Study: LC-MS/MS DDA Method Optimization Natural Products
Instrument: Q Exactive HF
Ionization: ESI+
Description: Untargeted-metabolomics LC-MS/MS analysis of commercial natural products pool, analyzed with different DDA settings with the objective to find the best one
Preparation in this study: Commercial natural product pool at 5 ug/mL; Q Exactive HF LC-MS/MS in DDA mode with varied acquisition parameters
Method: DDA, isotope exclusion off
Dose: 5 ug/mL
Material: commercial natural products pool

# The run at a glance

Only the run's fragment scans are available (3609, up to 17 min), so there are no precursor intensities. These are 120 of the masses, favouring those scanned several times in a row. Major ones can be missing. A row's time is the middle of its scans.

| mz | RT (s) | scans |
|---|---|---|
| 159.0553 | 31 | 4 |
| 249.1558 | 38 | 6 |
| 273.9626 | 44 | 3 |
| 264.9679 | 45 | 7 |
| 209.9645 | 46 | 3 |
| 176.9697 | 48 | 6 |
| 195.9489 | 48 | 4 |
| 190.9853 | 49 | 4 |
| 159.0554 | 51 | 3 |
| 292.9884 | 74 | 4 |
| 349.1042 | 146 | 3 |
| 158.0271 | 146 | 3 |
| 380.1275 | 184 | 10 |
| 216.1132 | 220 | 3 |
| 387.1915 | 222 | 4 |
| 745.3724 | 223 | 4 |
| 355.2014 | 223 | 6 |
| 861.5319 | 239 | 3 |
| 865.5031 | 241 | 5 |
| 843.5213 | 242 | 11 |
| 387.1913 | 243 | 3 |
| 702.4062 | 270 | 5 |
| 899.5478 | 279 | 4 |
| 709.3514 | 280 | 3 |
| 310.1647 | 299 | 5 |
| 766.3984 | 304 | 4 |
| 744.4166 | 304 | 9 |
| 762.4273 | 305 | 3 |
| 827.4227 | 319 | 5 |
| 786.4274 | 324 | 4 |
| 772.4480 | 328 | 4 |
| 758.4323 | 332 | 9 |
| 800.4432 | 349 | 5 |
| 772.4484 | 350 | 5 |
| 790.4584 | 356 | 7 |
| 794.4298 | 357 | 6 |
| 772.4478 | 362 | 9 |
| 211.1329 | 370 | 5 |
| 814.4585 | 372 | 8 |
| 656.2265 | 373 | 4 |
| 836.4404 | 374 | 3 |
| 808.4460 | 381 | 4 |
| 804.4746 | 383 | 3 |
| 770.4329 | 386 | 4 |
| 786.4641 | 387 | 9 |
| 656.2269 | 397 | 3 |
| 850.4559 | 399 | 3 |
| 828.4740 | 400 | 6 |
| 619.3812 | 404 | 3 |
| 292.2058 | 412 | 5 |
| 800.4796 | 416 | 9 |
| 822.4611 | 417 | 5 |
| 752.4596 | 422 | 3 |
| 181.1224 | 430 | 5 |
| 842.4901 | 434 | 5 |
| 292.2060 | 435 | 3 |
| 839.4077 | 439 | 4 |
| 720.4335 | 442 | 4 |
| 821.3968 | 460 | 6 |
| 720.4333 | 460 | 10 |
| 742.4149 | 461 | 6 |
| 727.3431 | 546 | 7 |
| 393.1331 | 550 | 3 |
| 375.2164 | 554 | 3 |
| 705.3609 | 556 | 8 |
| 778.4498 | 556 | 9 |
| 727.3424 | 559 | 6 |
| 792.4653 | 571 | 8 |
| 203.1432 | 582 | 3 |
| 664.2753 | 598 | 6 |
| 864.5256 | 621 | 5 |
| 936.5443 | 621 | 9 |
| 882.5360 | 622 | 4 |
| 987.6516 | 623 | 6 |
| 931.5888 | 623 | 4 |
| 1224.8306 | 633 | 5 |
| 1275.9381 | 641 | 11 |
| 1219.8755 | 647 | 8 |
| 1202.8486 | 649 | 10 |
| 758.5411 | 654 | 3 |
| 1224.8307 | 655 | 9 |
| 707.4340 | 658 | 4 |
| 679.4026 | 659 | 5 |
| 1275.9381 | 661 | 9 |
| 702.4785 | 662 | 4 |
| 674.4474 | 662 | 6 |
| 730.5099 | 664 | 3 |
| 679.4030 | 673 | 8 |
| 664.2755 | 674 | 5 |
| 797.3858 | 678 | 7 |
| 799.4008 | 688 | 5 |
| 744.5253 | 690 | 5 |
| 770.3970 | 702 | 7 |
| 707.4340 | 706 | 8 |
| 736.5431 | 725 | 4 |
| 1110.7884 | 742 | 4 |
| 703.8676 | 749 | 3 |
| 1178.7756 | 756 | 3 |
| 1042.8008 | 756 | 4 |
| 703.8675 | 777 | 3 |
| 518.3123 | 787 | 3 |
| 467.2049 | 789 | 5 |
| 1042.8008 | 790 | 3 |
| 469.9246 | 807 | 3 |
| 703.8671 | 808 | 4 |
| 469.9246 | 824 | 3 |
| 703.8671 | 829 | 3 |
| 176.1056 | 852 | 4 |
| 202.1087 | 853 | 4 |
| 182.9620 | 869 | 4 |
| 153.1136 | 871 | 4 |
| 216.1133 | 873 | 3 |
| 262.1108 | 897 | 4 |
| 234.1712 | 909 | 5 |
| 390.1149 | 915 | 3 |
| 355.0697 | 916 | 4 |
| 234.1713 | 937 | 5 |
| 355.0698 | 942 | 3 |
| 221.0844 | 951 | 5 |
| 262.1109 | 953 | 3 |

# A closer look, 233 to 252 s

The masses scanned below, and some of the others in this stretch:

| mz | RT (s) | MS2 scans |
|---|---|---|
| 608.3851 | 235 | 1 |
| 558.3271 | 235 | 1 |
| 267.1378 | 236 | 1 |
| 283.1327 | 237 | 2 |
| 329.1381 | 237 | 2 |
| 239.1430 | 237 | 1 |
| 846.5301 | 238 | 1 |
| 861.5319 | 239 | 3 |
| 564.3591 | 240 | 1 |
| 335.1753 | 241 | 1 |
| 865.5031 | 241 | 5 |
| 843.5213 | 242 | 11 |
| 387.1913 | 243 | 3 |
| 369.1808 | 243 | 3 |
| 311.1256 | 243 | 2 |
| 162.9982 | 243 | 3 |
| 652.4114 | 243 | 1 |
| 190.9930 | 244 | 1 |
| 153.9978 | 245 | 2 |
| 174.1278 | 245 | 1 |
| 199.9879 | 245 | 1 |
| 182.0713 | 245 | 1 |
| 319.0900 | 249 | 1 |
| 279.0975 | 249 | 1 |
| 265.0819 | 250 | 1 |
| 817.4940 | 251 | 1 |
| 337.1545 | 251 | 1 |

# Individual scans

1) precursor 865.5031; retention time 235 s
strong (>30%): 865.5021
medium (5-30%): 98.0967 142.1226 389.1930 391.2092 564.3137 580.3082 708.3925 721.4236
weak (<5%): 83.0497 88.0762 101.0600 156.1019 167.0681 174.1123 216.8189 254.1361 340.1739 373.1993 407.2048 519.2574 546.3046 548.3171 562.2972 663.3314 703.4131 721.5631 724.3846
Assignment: Level 3: C43H74N2O14 | [M+Na]+ | Spiramycin or isomer | COC1C(O)CC(=O)OC(C)CC=CC=CC(OC2CCC(N(C)C)C(C)O2)C(C)CC(CC=O)C1OC1OC(C)C(OC2CC(C)(O)C(O)C(C)O2)C(N(C)C)C1O. Class: Organic oxygen compounds > Organooxygen compounds.
Peak formulas, by exact mass: m/z 83.0497 C5H7O+ | m/z 88.0762 C4H10NO+ | m/z 98.0967 C6H12N+ | m/z 101.0600 C5H9O2+ | m/z 142.1226 C8H16NO+ | m/z 174.1123 C8H16NO3+ | m/z 254.1361 C11H21NNaO4+ | m/z 391.2092 C20H32NaO6+ | m/z 407.2048 C20H32NaO7+ | m/z 564.3137 C28H47NNaO9+ | m/z 580.3082 C28H47NNaO10+ | m/z 703.4131 C36H60N2NaO10+ | m/z 708.3925 C35H59NNaO12+ | m/z 721.4236 C36H62N2NaO11+ | m/z 865.5021 C43H74N2NaO14+ precursor

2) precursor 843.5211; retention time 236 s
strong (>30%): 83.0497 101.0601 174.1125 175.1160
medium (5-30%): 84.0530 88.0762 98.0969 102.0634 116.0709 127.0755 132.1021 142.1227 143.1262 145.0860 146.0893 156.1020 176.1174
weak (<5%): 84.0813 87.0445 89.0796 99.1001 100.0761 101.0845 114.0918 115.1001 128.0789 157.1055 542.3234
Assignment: Elutes with scan 1, and the two masses fit one molecule, C43H74N2O14, as [M+Na]+ there and [M+H]+ here. [M+H]+, C43H74N2O14, COC1C(O)CC(=O)OC(C)CC=CC=CC(OC2CCC(N(C)C)C(C)O2)C(C)CC(CC=O)C1OC1OC(C)C(OC2CC(C)(O)C(O)C(C)O2)C(N(C)C)C1O, Spiramycin [level 2] Isomers are not excluded.
Peak formulas, by exact mass: m/z 83.0497 C5H7O+ | m/z 84.0813 C5H10N+ | m/z 87.0445 C4H7O2+ | m/z 88.0762 C4H10NO+ | m/z 98.0969 C6H12N+ | m/z 100.0761 C5H10NO+ | m/z 101.0601 C5H9O2+ | m/z 114.0918 C6H12NO+ | m/z 116.0709 C5H10NO2+ | m/z 127.0755 C7H11O2+ | m/z 132.1021 C6H14NO2+ | m/z 142.1227 C8H16NO+ | m/z 145.0860 C7H13O3+ | m/z 156.1020 C8H14NO2+ | m/z 174.1125 C8H16NO3+

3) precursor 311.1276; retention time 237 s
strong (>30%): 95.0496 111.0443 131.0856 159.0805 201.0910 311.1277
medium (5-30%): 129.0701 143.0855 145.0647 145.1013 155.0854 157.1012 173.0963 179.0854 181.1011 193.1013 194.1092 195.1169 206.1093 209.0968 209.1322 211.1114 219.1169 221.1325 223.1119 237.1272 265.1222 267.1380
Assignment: Ion formula C19H19O4+; adduct and structure open. Estimated probability 1.00.
Peak formulas, by exact mass: m/z 95.0496 C6H7O+ | m/z 111.0443 C6H7O2+ | m/z 129.0701 C10H9+ | m/z 131.0856 C10H11+ | m/z 143.0855 C11H11+ | m/z 145.0647 C10H9O+ | m/z 145.1013 C11H13+ | m/z 155.0854 C12H11+ | m/z 157.1012 C12H13+ | m/z 159.0805 C11H11O+ | m/z 173.0963 C12H13O+ | m/z 179.0854 C14H11+ | m/z 181.1011 C14H13+ | m/z 193.1013 C15H13+ | m/z 195.1169 C15H15+ | m/z 201.0910 C13H13O2+ | m/z 209.0968 C15H13O+ | m/z 209.1322 C16H17+ | m/z 211.1114 C15H15O+ | m/z 219.1169 C17H15+ | m/z 221.1325 C17H17+ | m/z 223.1119 C16H15O+ | m/z 237.1272 C17H17O+ | m/z 265.1222 C18H17O2+ | m/z 267.1380 C18H19O2+ | m/z 311.1277 C19H19O4+ precursor

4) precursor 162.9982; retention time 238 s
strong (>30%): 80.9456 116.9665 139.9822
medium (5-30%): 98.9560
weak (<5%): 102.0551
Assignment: Likely inorganic or metal-containing ion. Estimated probability 0.80.

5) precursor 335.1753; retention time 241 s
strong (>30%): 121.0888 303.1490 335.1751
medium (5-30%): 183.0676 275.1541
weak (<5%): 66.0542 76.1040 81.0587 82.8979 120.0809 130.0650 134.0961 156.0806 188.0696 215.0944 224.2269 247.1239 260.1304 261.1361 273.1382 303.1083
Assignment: Ion formula C21H23N2O2+; adduct and structure open. Estimated probability 1.00.
Ranked candidates for C21H22N2O2 [M+H]+: C=CC12C=CCN3CCC4(C(=C(C(=O)OC)C1)Nc1ccccc14)C32: 0.14 | not listed: 0.86
Peak formulas, by exact mass: m/z 120.0809 C8H10N+ | m/z 121.0888 C8H11N+• | m/z 156.0806 C11H10N+ | m/z 273.1382 C19H17N2+ | m/z 275.1541 C19H19N2+ | m/z 303.1490 C20H19N2O+ | m/z 335.1751 C21H23N2O2+ precursor

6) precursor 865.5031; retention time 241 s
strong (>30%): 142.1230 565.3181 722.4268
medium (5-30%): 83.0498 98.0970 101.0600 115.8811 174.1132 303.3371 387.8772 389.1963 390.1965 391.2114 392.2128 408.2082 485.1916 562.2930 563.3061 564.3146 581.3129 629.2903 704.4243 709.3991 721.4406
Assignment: Appears at about the same time as scan 2, and together they fit one molecule, C43H74N2O14, as [M+H]+ there and [M+Na]+ here. [M+Na]+ of C43H74N2O14, probably Spiramycin, COC1C(O)CC(=O)OC(C)CC=CC=CC(OC2CCC(N(C)C)C(C)O2)C(C)CC(CC=O)C1OC1OC(C)C(OC2CC(C)(O)C(O)C(C)O2)C(N(C)C)C1O. Estimated probability 0.71.
Ranked candidates for C43H74N2O14 [M+Na]+: Spiramycin, COC1C(O)CC(=O)OC(C)CC=CC=CC(OC2CCC(N(C)C)C(C)O2)C(C)CC(CC=O)C1OC1OC(C)C(OC2CC(C)(O)C(O)C(C)O2)C(N(C)C)C1O: 0.71 | COC1C(O)CC(=O)OC(C)CC=CC=CC(OC2CCC(N(C)C)C(O)O2)C(C)CC(CC=O)C1OC1OC(C)C(OC2CC(C)(C)C(O)C(C)O2)C(N(C)C)C1O: 0.04 | not listed: 0.25
Peak formulas, by exact mass: m/z 83.0498 C5H7O+ | m/z 98.0970 C6H12N+ | m/z 101.0600 C5H9O2+ | m/z 142.1230 C8H16NO+ | m/z 174.1132 C8H16NO3+ | m/z 389.1963 C22H29O6+ | m/z 390.1965 C14H32NO11+ | m/z 391.2114 C22H31O6+ | m/z 564.3146 C28H47NNaO9+ | m/z 565.3181 C22H49N2O14+ | m/z 629.2903 C27H46N2NaO13+ | m/z 704.4243 C35H62NO13+

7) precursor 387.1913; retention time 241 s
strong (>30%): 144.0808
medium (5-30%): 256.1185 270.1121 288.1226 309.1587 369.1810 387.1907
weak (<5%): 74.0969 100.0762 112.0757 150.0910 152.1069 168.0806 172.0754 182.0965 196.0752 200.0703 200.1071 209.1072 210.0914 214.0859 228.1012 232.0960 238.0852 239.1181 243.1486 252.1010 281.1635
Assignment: Ion C21H27N2O5+, likely [M+H]+ of C21H26N2O5; structure open. Estimated probability 0.98.
Peak formulas, by exact mass: m/z 100.0762 C5H10NO+ | m/z 144.0808 C10H10N+ | m/z 168.0806 C12H10N+ | m/z 182.0965 C13H12N+ | m/z 210.0914 C14H12NO+ | m/z 256.1185 C12H18NO5+ | m/z 270.1121 C16H16NO3+ | m/z 288.1226 C16H18NO4+ | m/z 369.1810 C21H25N2O4+ | m/z 387.1907 C21H27N2O5+ precursor

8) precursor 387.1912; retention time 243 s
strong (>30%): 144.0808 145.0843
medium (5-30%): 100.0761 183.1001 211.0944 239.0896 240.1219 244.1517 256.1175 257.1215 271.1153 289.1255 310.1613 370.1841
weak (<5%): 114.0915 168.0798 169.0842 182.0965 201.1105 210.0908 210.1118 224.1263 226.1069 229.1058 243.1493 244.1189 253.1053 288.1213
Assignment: Ion formula C21H27N2O5+; adduct and structure open. This scan alone may not settle the call. Much of the strong signal is not assigned to this ion.

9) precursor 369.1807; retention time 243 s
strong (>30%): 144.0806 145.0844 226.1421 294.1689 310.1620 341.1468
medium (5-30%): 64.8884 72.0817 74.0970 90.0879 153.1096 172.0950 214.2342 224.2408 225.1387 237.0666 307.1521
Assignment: Comes out with scan 7, and the two masses fit one molecule, C21H26N2O5, as [M+H]+ there and [M+H-H2O]+ here. The ion is then C21H25N2O4+.

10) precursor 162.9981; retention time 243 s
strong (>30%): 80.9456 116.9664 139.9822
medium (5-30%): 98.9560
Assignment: Likely inorganic or metal-containing ion. Estimated probability 0.80.

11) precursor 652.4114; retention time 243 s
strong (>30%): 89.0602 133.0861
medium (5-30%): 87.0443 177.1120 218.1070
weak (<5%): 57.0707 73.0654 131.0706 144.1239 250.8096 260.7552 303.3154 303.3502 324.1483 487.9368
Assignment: [M+NH4]+ of C28H58O15, probably HO-PEG14-OH, OCCOCCOCCOCCOCCOCCOCCOCCOCCOCCOCCOCCOCCOCCO. Estimated probability 0.84. Class: Organooxygen compounds.
Ranked candidates for C28H58O15 [M+NH4]+: HO-PEG14-OH, OCCOCCOCCOCCOCCOCCOCCOCCOCCOCCOCCOCCOCCOCCO: 0.84 | not listed: 0.16
Peak formulas, by exact mass: m/z 87.0443 C4H7O2+ | m/z 89.0602 C4H9O2+ | m/z 133.0861 C6H13O3+ | m/z 177.1120 C8H17O4+

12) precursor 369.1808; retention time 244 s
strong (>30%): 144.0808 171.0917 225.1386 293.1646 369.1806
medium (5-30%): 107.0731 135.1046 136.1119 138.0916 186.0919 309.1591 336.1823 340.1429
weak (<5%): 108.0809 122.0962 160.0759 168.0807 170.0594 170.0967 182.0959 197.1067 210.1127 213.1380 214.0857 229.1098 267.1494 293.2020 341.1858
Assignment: Appears at about the same time as scan 7, and together they fit one molecule, C21H26N2O5, as [M+H]+ there and [M+H-H2O]+ here. That would make the ion C21H25N2O4+.
Ranked candidates for C21H24N2O4 [M+H]+: COC(=O)C12CCC34CCCN(C=O)C3C1(CC(=O)C4)c1ccccc1N2: 0.13 | CCC12CC(O)(C(=O)OC)C3=Nc4ccccc4C34CCN(CC3OC31)C42 (in silico): 0.08 | CCC12CCCN3CC(=O)c4c(n(c5ccccc45)C(O)(C(=O)OC)C1)C32: 0.04 | not listed: 0.75
Peak formulas, by exact mass: m/z 108.0809 C7H10N+ | m/z 122.0962 C8H12N+ | m/z 135.1046 C9H13N+• | m/z 136.1119 C9H14N+ | m/z 138.0916 C8H12NO+ | m/z 144.0808 C10H10N+ | m/z 160.0759 C10H10NO+ | m/z 170.0967 C12H12N+ | m/z 171.0917 C11H11N2+ | m/z 182.0959 C13H12N+ | m/z 186.0919 C12H12NO+ | m/z 197.1067 C13H13N2+ | m/z 213.1380 C14H17N2+ | m/z 225.1386 C15H17N2+ | m/z 267.1494 C17H19N2O+ | m/z 293.1646 C19H21N2O+ | m/z 309.1591 C19H21N2O2+ | m/z 340.1429 C19H20N2O4+• | m/z 341.1858 C20H25N2O3+ | m/z 369.1806 C21H25N2O4+ precursor

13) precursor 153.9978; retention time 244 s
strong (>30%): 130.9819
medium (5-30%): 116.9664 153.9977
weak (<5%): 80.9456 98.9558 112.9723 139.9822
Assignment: Likely inorganic or metal-containing ion. Estimated probability 0.80.

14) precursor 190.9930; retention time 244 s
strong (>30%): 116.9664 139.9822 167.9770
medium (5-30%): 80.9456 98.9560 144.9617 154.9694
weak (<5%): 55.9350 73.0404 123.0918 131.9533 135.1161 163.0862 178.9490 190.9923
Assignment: Likely inorganic or metal-containing ion. Estimated probability 0.80.

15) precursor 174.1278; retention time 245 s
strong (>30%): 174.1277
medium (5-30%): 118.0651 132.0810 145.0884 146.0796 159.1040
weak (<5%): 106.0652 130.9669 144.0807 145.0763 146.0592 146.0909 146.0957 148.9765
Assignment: [M+H]+ of C12H15N, probably 2,2,4-Trimethyl-1,2-dihydroquinoline, CC1=CC(C)(C)Nc2ccccc21. Estimated probability 0.88. Class: Quinolines and derivatives.
Ranked candidates for C12H15N [M+H]+: 2,2,4-Trimethyl-1,2-dihydroquinoline, CC1=CC(C)(C)Nc2ccccc21: 0.88 | not listed: 0.12
Peak formulas, by exact mass: m/z 106.0652 C7H8N+ | m/z 118.0651 C8H8N+ | m/z 132.0810 C9H10N+ | m/z 144.0807 C10H10N+ | m/z 145.0884 C10H11N+• | m/z 146.0957 C10H12N+ | m/z 159.1040 C11H13N+• | m/z 174.1277 C12H16N+ precursor

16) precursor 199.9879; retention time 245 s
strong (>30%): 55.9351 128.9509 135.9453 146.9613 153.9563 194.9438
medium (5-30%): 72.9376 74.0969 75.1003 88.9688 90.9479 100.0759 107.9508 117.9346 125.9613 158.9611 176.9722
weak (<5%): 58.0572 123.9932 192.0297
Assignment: Likely inorganic or metal-containing ion. Estimated probability 0.80.

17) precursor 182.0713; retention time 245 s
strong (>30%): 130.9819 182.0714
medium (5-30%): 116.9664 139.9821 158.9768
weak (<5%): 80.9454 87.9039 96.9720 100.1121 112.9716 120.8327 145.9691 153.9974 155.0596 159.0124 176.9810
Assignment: Likely inorganic or metal-containing ion. Estimated probability 0.80.

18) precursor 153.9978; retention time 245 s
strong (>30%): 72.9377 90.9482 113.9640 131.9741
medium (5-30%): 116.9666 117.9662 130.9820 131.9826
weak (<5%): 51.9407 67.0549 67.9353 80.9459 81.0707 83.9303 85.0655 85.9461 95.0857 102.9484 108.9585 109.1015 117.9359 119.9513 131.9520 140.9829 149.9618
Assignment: Likely inorganic or metal-containing ion. Estimated probability 0.80.

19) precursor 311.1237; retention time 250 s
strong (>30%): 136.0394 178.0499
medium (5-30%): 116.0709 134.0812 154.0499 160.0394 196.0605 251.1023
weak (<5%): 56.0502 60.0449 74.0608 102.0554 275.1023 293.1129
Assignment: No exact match. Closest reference: methyl 2-[(3-formamido-2-hydroxybenzoyl)amino]-3-hydroxybutanoate, COC(=O)C(NC(=O)c1cccc(NC=O)c1O)C(C)O ([M+H]+ 297.1081), shifted by +14.0157 (+CH2). Formula C14H18N2O6, [M+H]+. Treat the relationship as a lead only.
Peak formulas, by exact mass: m/z 74.0608 C3H8NO+ | m/z 102.0554 C4H8NO2+ | m/z 116.0709 C5H10NO2+ | m/z 134.0812 C5H12NO3+ | m/z 136.0394 C7H6NO2+ | m/z 154.0499 C7H8NO3+ | m/z 160.0394 C9H6NO2+ | m/z 178.0499 C9H8NO3+ | m/z 196.0605 C9H10NO4+ | m/z 251.1023 C12H15N2O4+ | m/z 293.1129 C14H17N2O5+

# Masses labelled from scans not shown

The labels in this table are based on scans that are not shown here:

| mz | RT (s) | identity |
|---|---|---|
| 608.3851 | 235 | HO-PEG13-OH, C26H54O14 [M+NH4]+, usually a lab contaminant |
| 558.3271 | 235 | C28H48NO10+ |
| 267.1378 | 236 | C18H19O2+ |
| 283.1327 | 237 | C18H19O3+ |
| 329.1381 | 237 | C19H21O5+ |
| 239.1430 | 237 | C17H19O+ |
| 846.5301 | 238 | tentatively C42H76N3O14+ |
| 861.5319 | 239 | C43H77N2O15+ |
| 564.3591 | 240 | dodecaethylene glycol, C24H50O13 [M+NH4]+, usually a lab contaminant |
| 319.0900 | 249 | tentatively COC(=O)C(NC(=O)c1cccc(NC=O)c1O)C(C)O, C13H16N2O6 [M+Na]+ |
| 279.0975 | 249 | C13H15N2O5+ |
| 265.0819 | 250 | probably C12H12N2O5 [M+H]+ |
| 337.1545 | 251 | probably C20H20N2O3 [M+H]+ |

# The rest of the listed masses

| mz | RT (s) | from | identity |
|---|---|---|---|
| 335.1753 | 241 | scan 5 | C21H23N2O2+ |
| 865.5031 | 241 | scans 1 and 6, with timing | probably [M+Na]+ of the molecule that gives 843.5213 (putatively Spiramycin) |
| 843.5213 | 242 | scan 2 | putatively Spiramycin, C43H74N2O14 [M+H]+ |
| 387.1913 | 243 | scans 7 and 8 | probably C21H26N2O5 [M+H]+ |
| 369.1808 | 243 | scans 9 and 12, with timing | probably [M+H-H2O]+ of the molecule that gives 387.1913 (C21H26N2O5) |
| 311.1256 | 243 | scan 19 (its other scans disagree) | probably C14H18N2O6 [M+H]+ |
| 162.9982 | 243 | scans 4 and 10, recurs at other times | probably an inorganic or metal-containing ion (perhaps background, or a peak's tail) |
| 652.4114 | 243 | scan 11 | likely HO-PEG14-OH, C28H58O15 [M+NH4]+, usually a lab contaminant |
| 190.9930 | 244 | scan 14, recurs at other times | probably an inorganic or metal-containing ion (perhaps background, or a peak's tail) |
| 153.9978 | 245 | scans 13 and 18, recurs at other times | probably an inorganic or metal-containing ion (perhaps background, or a peak's tail) |
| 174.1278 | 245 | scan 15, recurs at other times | likely 2,2,4-Trimethyl-1,2-dihydroquinoline, C12H15N [M+H]+, usually a lab contaminant (perhaps background, or a peak's tail) |
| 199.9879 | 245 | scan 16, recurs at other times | probably an inorganic or metal-containing ion (perhaps background, or a peak's tail) |
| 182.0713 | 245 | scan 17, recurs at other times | probably an inorganic or metal-containing ion (perhaps background, or a peak's tail) |
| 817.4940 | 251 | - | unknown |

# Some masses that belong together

- At 242 s, 2 masses probably come from one molecule, putatively Spiramycin (C43H74N2O14): 843.5213 [M+H]+ and 865.5031 [M+Na]+.
- At 243 s, 2 masses probably come from one molecule, C21H26N2O5: 387.1913 [M+H]+ and 369.1808 [M+H-H2O]+.